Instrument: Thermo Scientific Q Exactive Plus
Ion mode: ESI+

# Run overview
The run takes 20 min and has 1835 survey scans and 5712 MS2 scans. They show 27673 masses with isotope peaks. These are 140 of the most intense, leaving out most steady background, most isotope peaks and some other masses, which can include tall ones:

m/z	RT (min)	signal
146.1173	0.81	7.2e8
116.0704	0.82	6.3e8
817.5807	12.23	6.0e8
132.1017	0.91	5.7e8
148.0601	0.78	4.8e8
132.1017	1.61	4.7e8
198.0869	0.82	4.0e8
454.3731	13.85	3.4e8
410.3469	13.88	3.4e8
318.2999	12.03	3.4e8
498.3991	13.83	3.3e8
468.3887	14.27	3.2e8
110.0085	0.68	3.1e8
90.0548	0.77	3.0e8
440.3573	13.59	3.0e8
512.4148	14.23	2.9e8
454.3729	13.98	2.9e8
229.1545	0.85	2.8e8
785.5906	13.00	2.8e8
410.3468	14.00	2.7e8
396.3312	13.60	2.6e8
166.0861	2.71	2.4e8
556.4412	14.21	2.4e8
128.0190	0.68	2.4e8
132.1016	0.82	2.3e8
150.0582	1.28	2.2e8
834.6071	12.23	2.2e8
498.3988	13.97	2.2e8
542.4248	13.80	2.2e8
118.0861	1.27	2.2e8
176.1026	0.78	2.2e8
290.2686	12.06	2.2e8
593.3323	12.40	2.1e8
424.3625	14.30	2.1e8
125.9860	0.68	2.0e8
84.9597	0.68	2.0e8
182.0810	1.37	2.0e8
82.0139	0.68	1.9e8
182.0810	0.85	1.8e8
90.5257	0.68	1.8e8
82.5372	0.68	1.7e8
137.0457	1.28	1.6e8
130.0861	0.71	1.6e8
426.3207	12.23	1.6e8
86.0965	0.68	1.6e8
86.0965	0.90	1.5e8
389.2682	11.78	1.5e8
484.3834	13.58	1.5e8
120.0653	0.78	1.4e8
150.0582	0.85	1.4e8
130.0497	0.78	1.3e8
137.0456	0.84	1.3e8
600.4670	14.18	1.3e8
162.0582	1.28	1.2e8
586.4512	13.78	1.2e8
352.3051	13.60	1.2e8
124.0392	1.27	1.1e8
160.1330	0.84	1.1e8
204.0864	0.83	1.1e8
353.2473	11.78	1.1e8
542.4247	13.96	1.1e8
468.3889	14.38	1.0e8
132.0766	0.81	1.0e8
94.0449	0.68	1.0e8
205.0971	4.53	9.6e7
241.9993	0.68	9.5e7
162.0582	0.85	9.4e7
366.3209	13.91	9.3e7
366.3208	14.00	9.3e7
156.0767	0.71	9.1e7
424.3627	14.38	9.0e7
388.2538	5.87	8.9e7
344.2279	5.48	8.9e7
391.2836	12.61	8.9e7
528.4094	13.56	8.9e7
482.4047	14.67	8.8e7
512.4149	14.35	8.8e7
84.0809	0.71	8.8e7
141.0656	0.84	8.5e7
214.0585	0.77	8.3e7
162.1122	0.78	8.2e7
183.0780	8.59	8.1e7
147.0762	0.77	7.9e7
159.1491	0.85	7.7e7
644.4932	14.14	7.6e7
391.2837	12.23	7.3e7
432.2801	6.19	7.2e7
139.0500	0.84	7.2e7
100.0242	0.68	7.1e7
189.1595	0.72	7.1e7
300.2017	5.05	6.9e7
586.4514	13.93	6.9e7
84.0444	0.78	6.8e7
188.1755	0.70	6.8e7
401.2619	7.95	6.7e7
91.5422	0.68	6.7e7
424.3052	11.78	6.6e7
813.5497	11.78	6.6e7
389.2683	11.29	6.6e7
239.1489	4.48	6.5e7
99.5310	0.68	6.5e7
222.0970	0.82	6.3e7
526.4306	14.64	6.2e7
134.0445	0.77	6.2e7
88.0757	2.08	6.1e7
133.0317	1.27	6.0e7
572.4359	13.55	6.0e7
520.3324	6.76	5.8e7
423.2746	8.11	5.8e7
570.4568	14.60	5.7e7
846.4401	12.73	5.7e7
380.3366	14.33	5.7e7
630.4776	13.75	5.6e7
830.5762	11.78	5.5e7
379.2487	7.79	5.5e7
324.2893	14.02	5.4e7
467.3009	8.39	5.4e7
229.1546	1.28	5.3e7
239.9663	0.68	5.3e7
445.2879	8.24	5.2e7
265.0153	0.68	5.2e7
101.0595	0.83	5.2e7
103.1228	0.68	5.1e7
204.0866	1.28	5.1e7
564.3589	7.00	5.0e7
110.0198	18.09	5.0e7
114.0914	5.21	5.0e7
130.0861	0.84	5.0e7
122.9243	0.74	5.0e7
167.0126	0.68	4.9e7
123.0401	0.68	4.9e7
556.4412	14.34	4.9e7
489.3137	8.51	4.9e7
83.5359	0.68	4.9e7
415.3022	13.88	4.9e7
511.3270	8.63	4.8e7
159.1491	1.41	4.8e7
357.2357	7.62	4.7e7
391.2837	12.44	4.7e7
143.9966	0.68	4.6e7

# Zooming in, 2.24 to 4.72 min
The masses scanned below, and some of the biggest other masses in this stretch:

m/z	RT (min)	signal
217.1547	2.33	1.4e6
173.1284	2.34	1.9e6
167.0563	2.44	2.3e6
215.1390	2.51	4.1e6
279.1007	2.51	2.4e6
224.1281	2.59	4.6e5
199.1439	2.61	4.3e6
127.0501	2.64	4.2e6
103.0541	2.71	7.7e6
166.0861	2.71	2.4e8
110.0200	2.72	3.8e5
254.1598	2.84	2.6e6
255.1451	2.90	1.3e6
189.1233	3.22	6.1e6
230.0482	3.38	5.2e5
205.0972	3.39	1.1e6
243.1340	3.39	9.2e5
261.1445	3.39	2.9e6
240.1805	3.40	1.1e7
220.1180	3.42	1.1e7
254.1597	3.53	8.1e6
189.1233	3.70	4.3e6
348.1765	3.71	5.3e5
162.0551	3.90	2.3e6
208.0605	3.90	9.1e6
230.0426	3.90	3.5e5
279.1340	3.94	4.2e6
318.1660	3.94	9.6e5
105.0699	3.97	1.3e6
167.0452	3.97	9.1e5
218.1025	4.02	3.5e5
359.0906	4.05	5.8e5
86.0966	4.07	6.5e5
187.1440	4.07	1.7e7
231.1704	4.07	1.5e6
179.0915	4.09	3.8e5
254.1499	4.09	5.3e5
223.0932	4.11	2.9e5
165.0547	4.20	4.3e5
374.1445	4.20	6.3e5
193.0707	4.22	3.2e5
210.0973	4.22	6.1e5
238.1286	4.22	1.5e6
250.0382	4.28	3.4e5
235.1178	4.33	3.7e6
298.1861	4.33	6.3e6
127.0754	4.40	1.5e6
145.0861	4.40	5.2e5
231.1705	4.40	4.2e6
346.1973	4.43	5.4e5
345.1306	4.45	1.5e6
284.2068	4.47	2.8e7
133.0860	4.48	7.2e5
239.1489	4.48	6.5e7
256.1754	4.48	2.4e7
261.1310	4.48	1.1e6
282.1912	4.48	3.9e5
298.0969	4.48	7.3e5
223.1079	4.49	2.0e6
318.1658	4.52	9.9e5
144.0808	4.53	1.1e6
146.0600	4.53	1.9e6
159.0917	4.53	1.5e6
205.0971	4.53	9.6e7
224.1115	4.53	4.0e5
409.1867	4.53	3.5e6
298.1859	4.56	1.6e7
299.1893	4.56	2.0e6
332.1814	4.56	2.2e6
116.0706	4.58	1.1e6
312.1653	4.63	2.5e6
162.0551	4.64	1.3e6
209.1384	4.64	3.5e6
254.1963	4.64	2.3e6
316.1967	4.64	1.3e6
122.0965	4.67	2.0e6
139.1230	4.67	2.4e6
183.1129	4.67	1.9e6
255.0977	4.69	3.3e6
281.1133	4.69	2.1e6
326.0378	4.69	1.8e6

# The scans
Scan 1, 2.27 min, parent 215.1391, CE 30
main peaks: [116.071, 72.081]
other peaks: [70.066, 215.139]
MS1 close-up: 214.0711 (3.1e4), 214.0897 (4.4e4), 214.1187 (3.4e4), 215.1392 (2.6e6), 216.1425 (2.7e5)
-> Level 2: Valylproline | C10H18N2O3 | [M+H]+ | CC(C)C(N)C(=O)N1CCCC1C(=O)O.
Annotated peaks:
- 70.066 C4H8N+ pyrrolinium (proline/pyrrolidine immonium)
- 72.081 C4H10N+ valine immonium
- 116.071 C5H10NO2+ loss of C5H9NO
- 215.139 C10H19N2O3+ precursor

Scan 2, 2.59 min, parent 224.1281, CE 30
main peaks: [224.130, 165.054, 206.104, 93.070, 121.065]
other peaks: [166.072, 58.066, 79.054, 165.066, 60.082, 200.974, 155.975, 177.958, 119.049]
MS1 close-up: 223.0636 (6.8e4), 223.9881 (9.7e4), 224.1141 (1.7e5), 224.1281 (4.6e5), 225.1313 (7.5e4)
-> Neutral losses: C3H9N to 165.054. Fragments with one fitting formula: 121.065 C8H9O+, 93.070 C7H9+, 79.054 C6H7+, 58.066 C3H8N+. Formula: undetermined. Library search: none.

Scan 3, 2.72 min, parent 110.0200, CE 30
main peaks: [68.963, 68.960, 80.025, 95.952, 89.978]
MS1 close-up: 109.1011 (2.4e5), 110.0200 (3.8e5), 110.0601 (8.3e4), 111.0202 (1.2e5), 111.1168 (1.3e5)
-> Likely inorganic or metal-containing ion.

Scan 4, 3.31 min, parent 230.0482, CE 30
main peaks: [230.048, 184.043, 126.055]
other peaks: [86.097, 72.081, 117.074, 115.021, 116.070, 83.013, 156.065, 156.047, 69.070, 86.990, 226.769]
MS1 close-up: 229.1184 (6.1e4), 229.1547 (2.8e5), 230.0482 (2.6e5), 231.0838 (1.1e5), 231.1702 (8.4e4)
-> Ion formula C9H12NO4S+; adduct and structure open. Class: Carboxylic acids and derivatives.
Annotated peaks:
- 69.070 C5H9+
- 83.013 C4H3O2+
- 86.990 C3H3OS+
- 115.021 C5H7OS+
- 116.070 C5H10NO2+
- 126.055 C6H8NO2+
- 156.065 C7H10NO3+ loss of C2H2OS
- 184.043 C8H10NO2S+ loss of CH2O2
- 230.048 C9H12NO4S+ precursor

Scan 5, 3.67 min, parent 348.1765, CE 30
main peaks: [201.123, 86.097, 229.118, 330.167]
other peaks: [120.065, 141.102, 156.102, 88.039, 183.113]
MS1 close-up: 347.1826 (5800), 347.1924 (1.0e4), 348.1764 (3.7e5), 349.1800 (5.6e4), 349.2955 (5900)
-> C14H26N3O7+; most likely C14H25N3O7 as [M+H]+. No structure assigned.
Annotated peaks:
- 86.097 C5H12N+
- 88.039 C3H6NO2+
- 120.065 C4H10NO3+
- 141.102 C7H13N2O+
- 156.102 C8H14NO2+
- 183.113 C9H15N2O2+
- 201.123 C9H17N2O3+
- 229.118 C10H17N2O4+
- 330.167 C14H24N3O6+ loss of H2O
Structure candidates for C14H25N3O7 [M+H]+, most likely first:
- 0.17 Asp-Leu-Thr, CC(C)CC(NC(=O)C(N)CC(=O)O)C(=O)NC(C(=O)O)C(C)O
- 0.13 Asp-Ile-Thr, CCC(C)C(NC(=O)C(N)CC(=O)O)C(=O)NC(C(=O)O)C(C)O
- 0.70 not listed

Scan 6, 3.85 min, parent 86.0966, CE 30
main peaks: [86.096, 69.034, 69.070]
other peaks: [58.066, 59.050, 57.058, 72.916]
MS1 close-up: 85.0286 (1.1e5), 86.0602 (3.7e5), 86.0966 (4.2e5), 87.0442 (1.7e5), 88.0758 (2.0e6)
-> Ion formula C5H12N+; adduct and structure open. May be an in-source fragment.

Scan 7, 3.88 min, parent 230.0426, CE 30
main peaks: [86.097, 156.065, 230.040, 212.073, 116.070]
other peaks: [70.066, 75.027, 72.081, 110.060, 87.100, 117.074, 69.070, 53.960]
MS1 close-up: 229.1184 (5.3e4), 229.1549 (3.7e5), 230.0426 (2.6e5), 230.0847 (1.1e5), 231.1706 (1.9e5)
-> Ion formula probably C10H9NNaO4+. Another ion of the same compound would help confirm this. Much of the strong signal is not assigned to this ion.

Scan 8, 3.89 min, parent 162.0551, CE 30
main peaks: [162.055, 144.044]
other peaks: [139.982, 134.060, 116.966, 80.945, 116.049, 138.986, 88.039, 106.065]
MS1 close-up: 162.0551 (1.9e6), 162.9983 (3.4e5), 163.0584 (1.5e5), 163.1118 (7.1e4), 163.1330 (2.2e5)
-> Ion formula C9H8NO2+; adduct and structure open. May be an in-source fragment.
Annotated peaks:
- 106.065 C7H8N+ loss of C2O2
- 116.049 C8H6N+ loss of CH2O2
- 134.060 C8H8NO+ loss of CO
- 144.044 C9H6NO+ loss of H2O
- 162.055 C9H8NO2+ precursor

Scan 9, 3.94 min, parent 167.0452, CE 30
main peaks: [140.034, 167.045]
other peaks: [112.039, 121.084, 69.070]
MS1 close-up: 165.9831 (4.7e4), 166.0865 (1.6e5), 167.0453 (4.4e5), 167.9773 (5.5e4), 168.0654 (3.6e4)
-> C7H7N2O3+; most likely C7H6N2O3 as [M+H]+. No structure assigned.
Annotated peaks:
- 112.039 C5H6NO2+ loss of C2HNO
- 140.034 C6H6NO3+ loss of HCN
- 167.045 C7H7N2O3+ precursor
Structure candidates for C7H6N2O3 [M+H]+, most likely first:
- 0.09 2-carbamoylpyridine-4-carboxylic acid, NC(=O)c1cc(C(=O)O)ccn1
- 0.06 6-carbamoylpyridine-2-carboxylic acid, NC(=O)c1cccc(C(=O)O)n1
- 0.85 not listed

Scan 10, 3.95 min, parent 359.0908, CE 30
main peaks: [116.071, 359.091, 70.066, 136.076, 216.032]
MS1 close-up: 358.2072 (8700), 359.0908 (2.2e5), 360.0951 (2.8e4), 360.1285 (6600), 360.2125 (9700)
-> C14H19N2O7S+; most likely C14H18N2O7S as [M+H]+. No structure assigned.
Annotated peaks:
- 70.066 C4H8N+
- 116.071 C5H10NO2+
- 136.076 C8H10NO+
- 216.032 C8H10NO4S+
- 359.091 C14H19N2O7S+ precursor
Structure candidates for C14H18N2O7S [M+H]+, most likely first:
- 0.21 NC(Cc1ccc(OS(=O)(=O)O)cc1)C(=O)N1CCCC1C(=O)O (in silico)
- 0.79 not listed

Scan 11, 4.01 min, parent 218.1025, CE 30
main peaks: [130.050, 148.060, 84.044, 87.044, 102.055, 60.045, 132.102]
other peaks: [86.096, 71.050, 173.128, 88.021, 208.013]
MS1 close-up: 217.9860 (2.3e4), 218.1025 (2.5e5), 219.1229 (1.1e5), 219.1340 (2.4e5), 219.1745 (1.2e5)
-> C9H16NO5+; most likely C9H15NO5 as [M+H]+. No structure assigned. Class: Carboxylic acids and derivatives.
Annotated peaks:
- 60.045 C2H6NO+
- 71.050 C4H7O+
- 84.044 C4H6NO+
- 86.096 C5H12N+
- 87.044 C4H7O2+
- 102.055 C4H8NO2+
- 130.050 C5H8NO3+ loss of C4H8O2
- 132.102 C6H14NO2+ loss of C3H2O3
- 148.060 C5H10NO4+ loss of C4H6O
Structure candidates for C9H15NO5 [M+H]+, most likely first:
- 0.42 2-(butanoylamino)pentanedioic acid, CCCC(=O)NC(CCC(=O)O)C(=O)O
- 0.58 not listed

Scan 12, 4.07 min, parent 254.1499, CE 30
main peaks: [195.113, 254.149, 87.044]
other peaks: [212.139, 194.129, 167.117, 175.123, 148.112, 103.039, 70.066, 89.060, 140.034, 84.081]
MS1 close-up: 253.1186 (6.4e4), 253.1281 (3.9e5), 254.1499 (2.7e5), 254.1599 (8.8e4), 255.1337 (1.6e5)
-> C12H20N3O3+; most likely C12H19N3O3 as [M+H]+. No structure assigned.
Annotated peaks:
- 70.066 C4H8N+
- 84.081 C5H10N+
- 87.044 C4H7O2+
- 103.039 C4H7O3+
- 140.034 C6H6NO3+
- 148.112 C10H14N+
- 167.117 C9H15N2O+ loss of C3H5NO2
- 175.123 C11H15N2+ loss of CH5NO3
- 194.129 C10H16N3O+ loss of C2H4O2
- 195.113 C10H15N2O2+ loss of C2H5NO
- 212.139 C10H18N3O2+ loss of C2H2O
- 254.149 C12H20N3O3+ precursor
Structure candidates for C12H19N3O3 [M+H]+, most likely first:
- 0.22 CC(=O)NCCCC1NC(=O)C2CCCN2C1=O (in silico)
- 0.78 not listed

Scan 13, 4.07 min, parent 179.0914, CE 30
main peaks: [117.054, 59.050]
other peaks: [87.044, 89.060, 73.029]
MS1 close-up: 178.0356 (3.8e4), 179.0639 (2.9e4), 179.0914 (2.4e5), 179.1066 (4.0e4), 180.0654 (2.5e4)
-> C7H15O5+; most likely C7H14O5 as [M+H]+. No structure assigned.
Annotated peaks:
- 59.050 C3H7O+
- 73.029 C3H5O2+
- 87.044 C4H7O2+ loss of C3H8O3
- 89.060 C4H9O2+ loss of C3H6O3
- 117.054 C5H9O3+ loss of C2H6O2
Structure candidates for C7H14O5 [M+H]+, most likely first:
- 0.07 2-(2-hydroxyethoxy)ethyl 2-methoxyacetate, COCC(=O)OCCOCCO
- 0.06 methyl 2-[2-(2-hydroxyethoxy)ethoxy]acetate, COC(=O)COCCOCCO
- 0.87 not listed

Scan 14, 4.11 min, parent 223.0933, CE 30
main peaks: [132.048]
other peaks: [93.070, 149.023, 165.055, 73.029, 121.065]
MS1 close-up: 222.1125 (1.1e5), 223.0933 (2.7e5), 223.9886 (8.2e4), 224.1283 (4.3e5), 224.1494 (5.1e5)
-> Formula candidates: C8H19N2OS2+ 0.60. Top candidate: [M+H]+ of C8H18N2OS2. Assuming C8H19N2OS2+: assigned product ions: 132.048 C5H10NOS+, 121.065 C8H9O+, 93.070 C7H9+. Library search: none.

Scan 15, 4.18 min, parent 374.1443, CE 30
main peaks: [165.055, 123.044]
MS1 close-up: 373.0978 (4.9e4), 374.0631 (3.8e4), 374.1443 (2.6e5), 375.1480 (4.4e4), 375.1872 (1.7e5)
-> C16H24NO9+; most likely C16H20O9 as [M+NH4]+. No structure assigned.
Annotated peaks:
- 123.044 C7H7O2+
- 165.055 C9H9O3+
Structure candidates for C16H20O9 [M+NH4]+, most likely first:
- 0.15 O=C(CCc1ccc(O)c(O)c1)OC1CC(O)(C(=O)O)CC(O)C1O
- 0.85 not listed

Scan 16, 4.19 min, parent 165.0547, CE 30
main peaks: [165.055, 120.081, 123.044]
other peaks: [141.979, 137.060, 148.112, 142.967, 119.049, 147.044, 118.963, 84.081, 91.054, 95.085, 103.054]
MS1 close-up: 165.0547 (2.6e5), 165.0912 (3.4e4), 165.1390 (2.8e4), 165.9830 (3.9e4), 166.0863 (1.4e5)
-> Elutes with scan 15, which has this ion among its fragments, so it may be a piece formed before the scan. From this scan alone: Neutral losses: H2O to 147.044, CO to 137.060, C2H2O to 123.044, CH2O2 to 119.049. Fragments with one fitting formula: 123.044 C7H7O2+, 103.054 C8H7+, 91.054 C7H7+. Formula: undetermined. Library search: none.

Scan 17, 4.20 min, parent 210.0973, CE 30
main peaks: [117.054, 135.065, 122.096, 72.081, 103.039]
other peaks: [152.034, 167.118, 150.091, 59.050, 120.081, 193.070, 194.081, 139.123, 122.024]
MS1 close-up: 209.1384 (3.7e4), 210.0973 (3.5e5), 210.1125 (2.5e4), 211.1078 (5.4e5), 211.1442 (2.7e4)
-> Ion formula C7H16NO6+; adduct and structure open.
Annotated peaks:
- 59.050 C3H7O+
- 103.039 C4H7O3+
- 117.054 C5H9O3+ loss of C2H7NO3
- 135.065 C5H11O4+ loss of C2H5NO2
- 193.070 C7H13O6+ loss of NH3

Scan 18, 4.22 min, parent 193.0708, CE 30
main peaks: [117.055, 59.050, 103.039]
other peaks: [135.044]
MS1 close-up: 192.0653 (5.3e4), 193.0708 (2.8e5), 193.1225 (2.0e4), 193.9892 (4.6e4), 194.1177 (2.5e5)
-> Ion formula C7H13O6+; adduct and structure open.
Annotated peaks:
- 59.050 C3H7O+
- 103.039 C4H7O3+ loss of C3H6O3
- 117.055 C5H9O3+ loss of C2H4O3

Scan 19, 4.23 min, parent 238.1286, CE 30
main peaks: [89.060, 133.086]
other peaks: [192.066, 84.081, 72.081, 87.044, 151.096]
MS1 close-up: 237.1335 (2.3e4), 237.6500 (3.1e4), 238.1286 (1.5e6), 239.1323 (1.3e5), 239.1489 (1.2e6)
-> Ion formula probably C9H20NO6+.
Annotated peaks:
- 72.081 C4H10N+
- 84.081 C5H10N+
- 87.044 C4H7O2+
- 89.060 C4H9O2+
- 151.096 C6H15O4+ loss of C3H5NO2

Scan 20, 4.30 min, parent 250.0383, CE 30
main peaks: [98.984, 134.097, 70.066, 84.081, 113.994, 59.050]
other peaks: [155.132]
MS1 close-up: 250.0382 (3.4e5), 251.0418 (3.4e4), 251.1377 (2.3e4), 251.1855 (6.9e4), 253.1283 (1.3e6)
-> Fragments with one fitting formula: 84.081 C5H10N+, 70.066 C4H8N+. Possible markers: 84.081 (lysine or pipecolate immonium), 70.066 (proline immonium). Formula: undetermined. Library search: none.

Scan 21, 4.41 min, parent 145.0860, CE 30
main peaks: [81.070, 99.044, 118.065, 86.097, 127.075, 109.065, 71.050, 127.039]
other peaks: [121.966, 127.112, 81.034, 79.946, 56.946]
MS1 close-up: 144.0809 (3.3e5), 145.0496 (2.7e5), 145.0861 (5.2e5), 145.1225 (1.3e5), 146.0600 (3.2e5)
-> Neutral losses: H2O to 127.075, C2H6O to 99.044, CH2O2 + H2O to 81.070. Fragments with one fitting formula: 99.044 C5H7O2+, 81.070 C6H9+, 71.050 C4H7O+. Formula: undetermined. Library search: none. The spectrum may be mixed.

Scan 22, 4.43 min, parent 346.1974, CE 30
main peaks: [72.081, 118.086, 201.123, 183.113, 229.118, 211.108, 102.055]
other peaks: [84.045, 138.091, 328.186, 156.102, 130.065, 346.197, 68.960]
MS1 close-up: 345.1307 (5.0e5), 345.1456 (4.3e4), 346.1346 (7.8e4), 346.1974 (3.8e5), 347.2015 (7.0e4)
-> C15H28N3O6+; most likely C15H27N3O6 as [M+H]+. No structure assigned.
Annotated peaks:
- 72.081 C4H10N+
- 84.045 C4H6NO+
- 102.055 C4H8NO2+
- 118.086 C5H12NO2+
- 130.065 C9H8N+
- 138.091 C8H12NO+
- 156.102 C8H14NO2+
- 183.113 C9H15N2O2+
- 201.123 C9H17N2O3+
- 211.108 C10H15N2O3+
- 229.118 C10H17N2O4+
- 328.186 C15H26N3O5+ loss of H2O
- 346.197 C15H28N3O6+ precursor
Structure candidates for C15H27N3O6 [M+H]+, most likely first:
- 0.49 Glu-Val-Val, CC(C)C(NC(=O)C(NC(=O)C(N)CCC(=O)O)C(C)C)C(=O)O
- 0.06 Val-Glu-Val, CC(C)C(N)C(=O)NC(CCC(=O)O)C(=O)NC(C(=O)O)C(C)C
- 0.45 not listed

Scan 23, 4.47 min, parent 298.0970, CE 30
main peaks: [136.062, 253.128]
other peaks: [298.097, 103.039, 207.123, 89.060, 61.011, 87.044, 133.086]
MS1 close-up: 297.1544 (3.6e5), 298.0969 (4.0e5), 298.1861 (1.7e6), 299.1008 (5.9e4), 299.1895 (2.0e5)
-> [M+H]+ of C11H15N5O3S. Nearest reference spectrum 5'-methylthioadenosine, CSCC1OC(n2cnc3c(N)ncnc32)C(O)C1O; the fit is partial, so an isomer is as likely.
Annotated peaks:
- 61.011 C2H5S+
- 136.062 C5H6N5+
- 298.097 C11H16N5O3S+ precursor

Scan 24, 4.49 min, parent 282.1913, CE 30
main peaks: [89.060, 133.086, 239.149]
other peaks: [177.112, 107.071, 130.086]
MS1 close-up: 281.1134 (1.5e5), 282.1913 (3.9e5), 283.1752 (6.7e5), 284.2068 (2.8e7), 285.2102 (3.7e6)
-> Ion formula C12H28NO6+; adduct and structure open.
Annotated peaks:
- 89.060 C4H9O2+
- 107.071 C4H11O3+
- 130.086 C6H12NO2+
- 177.112 C8H17O4+
- 239.149 C10H23O6+ loss of C2H5N

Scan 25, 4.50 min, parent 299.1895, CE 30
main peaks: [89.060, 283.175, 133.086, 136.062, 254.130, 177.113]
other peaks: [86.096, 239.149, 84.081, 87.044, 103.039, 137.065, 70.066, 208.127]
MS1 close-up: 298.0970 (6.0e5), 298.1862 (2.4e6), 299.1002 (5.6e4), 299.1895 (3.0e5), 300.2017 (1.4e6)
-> C12H28NO7+; most likely C12H24O7 as [M+NH4]+. No structure assigned. The selected precursor is its M+1 isotope peak.

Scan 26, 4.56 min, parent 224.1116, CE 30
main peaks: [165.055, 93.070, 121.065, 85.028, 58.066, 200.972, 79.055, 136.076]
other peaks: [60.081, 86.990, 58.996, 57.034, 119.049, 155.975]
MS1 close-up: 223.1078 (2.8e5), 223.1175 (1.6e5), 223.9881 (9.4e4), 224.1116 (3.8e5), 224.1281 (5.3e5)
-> Fragments with one fitting formula: 136.076 C8H10NO+, 121.065 C8H9O+, 93.070 C7H9+, 79.055 C6H7+, 60.081 C3H10N+, 58.066 C3H8N+, 57.034 C3H5O+. Possible markers: 136.076 (tyrosine immonium). Formula: undetermined. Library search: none. The spectrum may be mixed.

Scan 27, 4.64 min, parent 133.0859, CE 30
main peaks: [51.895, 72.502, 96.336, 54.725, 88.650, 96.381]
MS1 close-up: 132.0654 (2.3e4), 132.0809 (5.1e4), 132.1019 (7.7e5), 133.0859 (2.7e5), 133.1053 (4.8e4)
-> Ion formula probably C6H13O3+. This scan alone may not settle the call. Much of the strong signal is not assigned to this ion.

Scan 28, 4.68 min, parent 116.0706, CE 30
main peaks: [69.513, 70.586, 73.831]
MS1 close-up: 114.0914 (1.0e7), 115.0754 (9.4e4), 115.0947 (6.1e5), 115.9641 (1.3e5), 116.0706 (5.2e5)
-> Ion formula probably C5H10NO2+. This scan alone may not settle the call. Much of the strong signal is not assigned to this ion.

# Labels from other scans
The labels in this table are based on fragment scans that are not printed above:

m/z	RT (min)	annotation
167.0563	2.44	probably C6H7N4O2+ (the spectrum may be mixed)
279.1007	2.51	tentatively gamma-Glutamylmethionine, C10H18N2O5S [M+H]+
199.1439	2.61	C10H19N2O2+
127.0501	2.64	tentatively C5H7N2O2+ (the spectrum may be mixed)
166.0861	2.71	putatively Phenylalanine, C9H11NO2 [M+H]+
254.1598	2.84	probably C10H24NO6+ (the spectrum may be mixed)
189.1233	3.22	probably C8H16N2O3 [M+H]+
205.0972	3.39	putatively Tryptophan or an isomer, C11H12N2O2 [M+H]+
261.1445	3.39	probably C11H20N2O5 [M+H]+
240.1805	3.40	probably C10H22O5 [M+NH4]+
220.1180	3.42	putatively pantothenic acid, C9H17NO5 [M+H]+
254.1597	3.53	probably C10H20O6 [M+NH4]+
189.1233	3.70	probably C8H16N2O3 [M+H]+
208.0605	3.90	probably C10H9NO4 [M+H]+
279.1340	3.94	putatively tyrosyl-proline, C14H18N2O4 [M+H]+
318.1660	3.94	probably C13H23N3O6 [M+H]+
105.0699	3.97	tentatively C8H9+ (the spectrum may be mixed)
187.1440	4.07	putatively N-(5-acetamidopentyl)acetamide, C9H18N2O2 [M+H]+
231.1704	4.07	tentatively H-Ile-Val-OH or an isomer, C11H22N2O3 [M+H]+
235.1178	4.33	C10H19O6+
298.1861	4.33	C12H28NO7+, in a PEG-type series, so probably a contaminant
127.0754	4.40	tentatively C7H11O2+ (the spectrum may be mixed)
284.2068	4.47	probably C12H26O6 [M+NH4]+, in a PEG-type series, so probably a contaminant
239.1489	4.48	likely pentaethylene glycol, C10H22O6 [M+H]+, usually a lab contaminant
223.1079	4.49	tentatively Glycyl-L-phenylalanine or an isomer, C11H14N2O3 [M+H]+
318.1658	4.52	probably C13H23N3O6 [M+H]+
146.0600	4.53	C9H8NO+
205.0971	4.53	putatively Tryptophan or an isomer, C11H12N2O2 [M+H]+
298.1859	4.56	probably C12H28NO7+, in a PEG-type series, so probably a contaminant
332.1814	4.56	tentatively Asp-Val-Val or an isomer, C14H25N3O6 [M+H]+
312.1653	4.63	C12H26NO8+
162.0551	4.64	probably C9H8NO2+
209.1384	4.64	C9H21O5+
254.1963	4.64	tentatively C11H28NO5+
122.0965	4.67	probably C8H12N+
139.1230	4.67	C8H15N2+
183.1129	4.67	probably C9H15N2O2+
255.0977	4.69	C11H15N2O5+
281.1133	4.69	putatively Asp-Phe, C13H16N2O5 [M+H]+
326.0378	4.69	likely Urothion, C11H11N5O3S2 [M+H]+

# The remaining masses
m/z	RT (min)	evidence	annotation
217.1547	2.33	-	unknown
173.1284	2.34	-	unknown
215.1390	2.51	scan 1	putatively Valylproline, C10H18N2O3 [M+H]+
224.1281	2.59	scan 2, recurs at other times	unknown (perhaps background, or a peak's tail)
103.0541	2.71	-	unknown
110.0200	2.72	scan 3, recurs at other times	probably an inorganic or metal-containing ion (perhaps background, or a peak's tail)
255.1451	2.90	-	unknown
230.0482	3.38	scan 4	C9H12NO4S+
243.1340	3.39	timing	probably [M+H-H2O]+ of the molecule that gives 261.1445 (C11H20N2O5)
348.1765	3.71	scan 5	probably C14H25N3O7 [M+H]+
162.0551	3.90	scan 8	C9H8NO2+
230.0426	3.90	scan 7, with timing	probably [M+Na]+ of the molecule that gives 208.0605 (C10H9NO4)
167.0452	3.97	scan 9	probably C7H6N2O3 [M+H]+
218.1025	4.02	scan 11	probably C9H15NO5 [M+H]+
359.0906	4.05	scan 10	probably C14H18N2O7S [M+H]+
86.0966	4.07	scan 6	probably C5H12N+
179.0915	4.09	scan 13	probably C7H14O5 [M+H]+
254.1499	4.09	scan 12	probably C12H19N3O3 [M+H]+
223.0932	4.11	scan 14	unknown
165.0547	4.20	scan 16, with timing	probably an in-source fragment of the molecule that gives 374.1445 (C16H20O9)
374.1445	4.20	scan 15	probably C16H20O9 [M+NH4]+
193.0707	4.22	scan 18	C7H13O6+
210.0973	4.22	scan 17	C7H16NO6+
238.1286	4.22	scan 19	tentatively C9H20NO6+
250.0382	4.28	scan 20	unknown
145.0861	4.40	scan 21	unknown
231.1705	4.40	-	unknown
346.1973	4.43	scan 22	probably C15H27N3O6 [M+H]+
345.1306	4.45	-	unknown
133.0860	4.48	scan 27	tentatively C6H13O3+ (the spectrum may be mixed)
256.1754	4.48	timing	probably [M+NH4]+ of the molecule that gives 239.1489 (likely pentaethylene glycol), usually a lab contaminant
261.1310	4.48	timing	probably [M+Na]+ of the molecule that gives 239.1489 (likely pentaethylene glycol), usually a lab contaminant
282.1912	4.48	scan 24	C12H28NO6+
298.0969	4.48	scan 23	tentatively 5'-methylthioadenosine or an isomer, C11H15N5O3S [M+H]+
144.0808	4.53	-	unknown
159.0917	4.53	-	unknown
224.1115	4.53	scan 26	unknown
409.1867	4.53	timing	probably [2M+H]+ of the molecule that gives 205.0971 (putatively Tryptophan or an isomer)
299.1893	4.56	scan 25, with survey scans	probably an isotope peak of 298.1859
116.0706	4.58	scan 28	tentatively C5H10NO2+ (the spectrum may be mixed)
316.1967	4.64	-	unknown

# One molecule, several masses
- At 3.39 min, 2 masses probably come from one molecule, C11H20N2O5: 261.1445 [M+H]+ and 243.1340 [M+H-H2O]+.
- At 3.90 min, 2 masses probably come from one molecule, C10H9NO4: 208.0605 [M+H]+ and 230.0426 [M+Na]+.
- At 4.20 min, 2 masses probably come from one molecule, C16H20O9: 374.1445 [M+NH4]+ and 165.0547 fragment.
- At 4.48 min, 3 masses probably come from one molecule, likely pentaethylene glycol (C10H22O6), usually a lab contaminant: 239.1489 [M+H]+, 261.1310 [M+Na]+ and 256.1754 [M+NH4]+.
- At 4.53 min, 2 masses probably come from one molecule, putatively Tryptophan or an isomer (C11H12N2O2): 205.0971 [M+H]+ and 409.1867 [2M+H]+.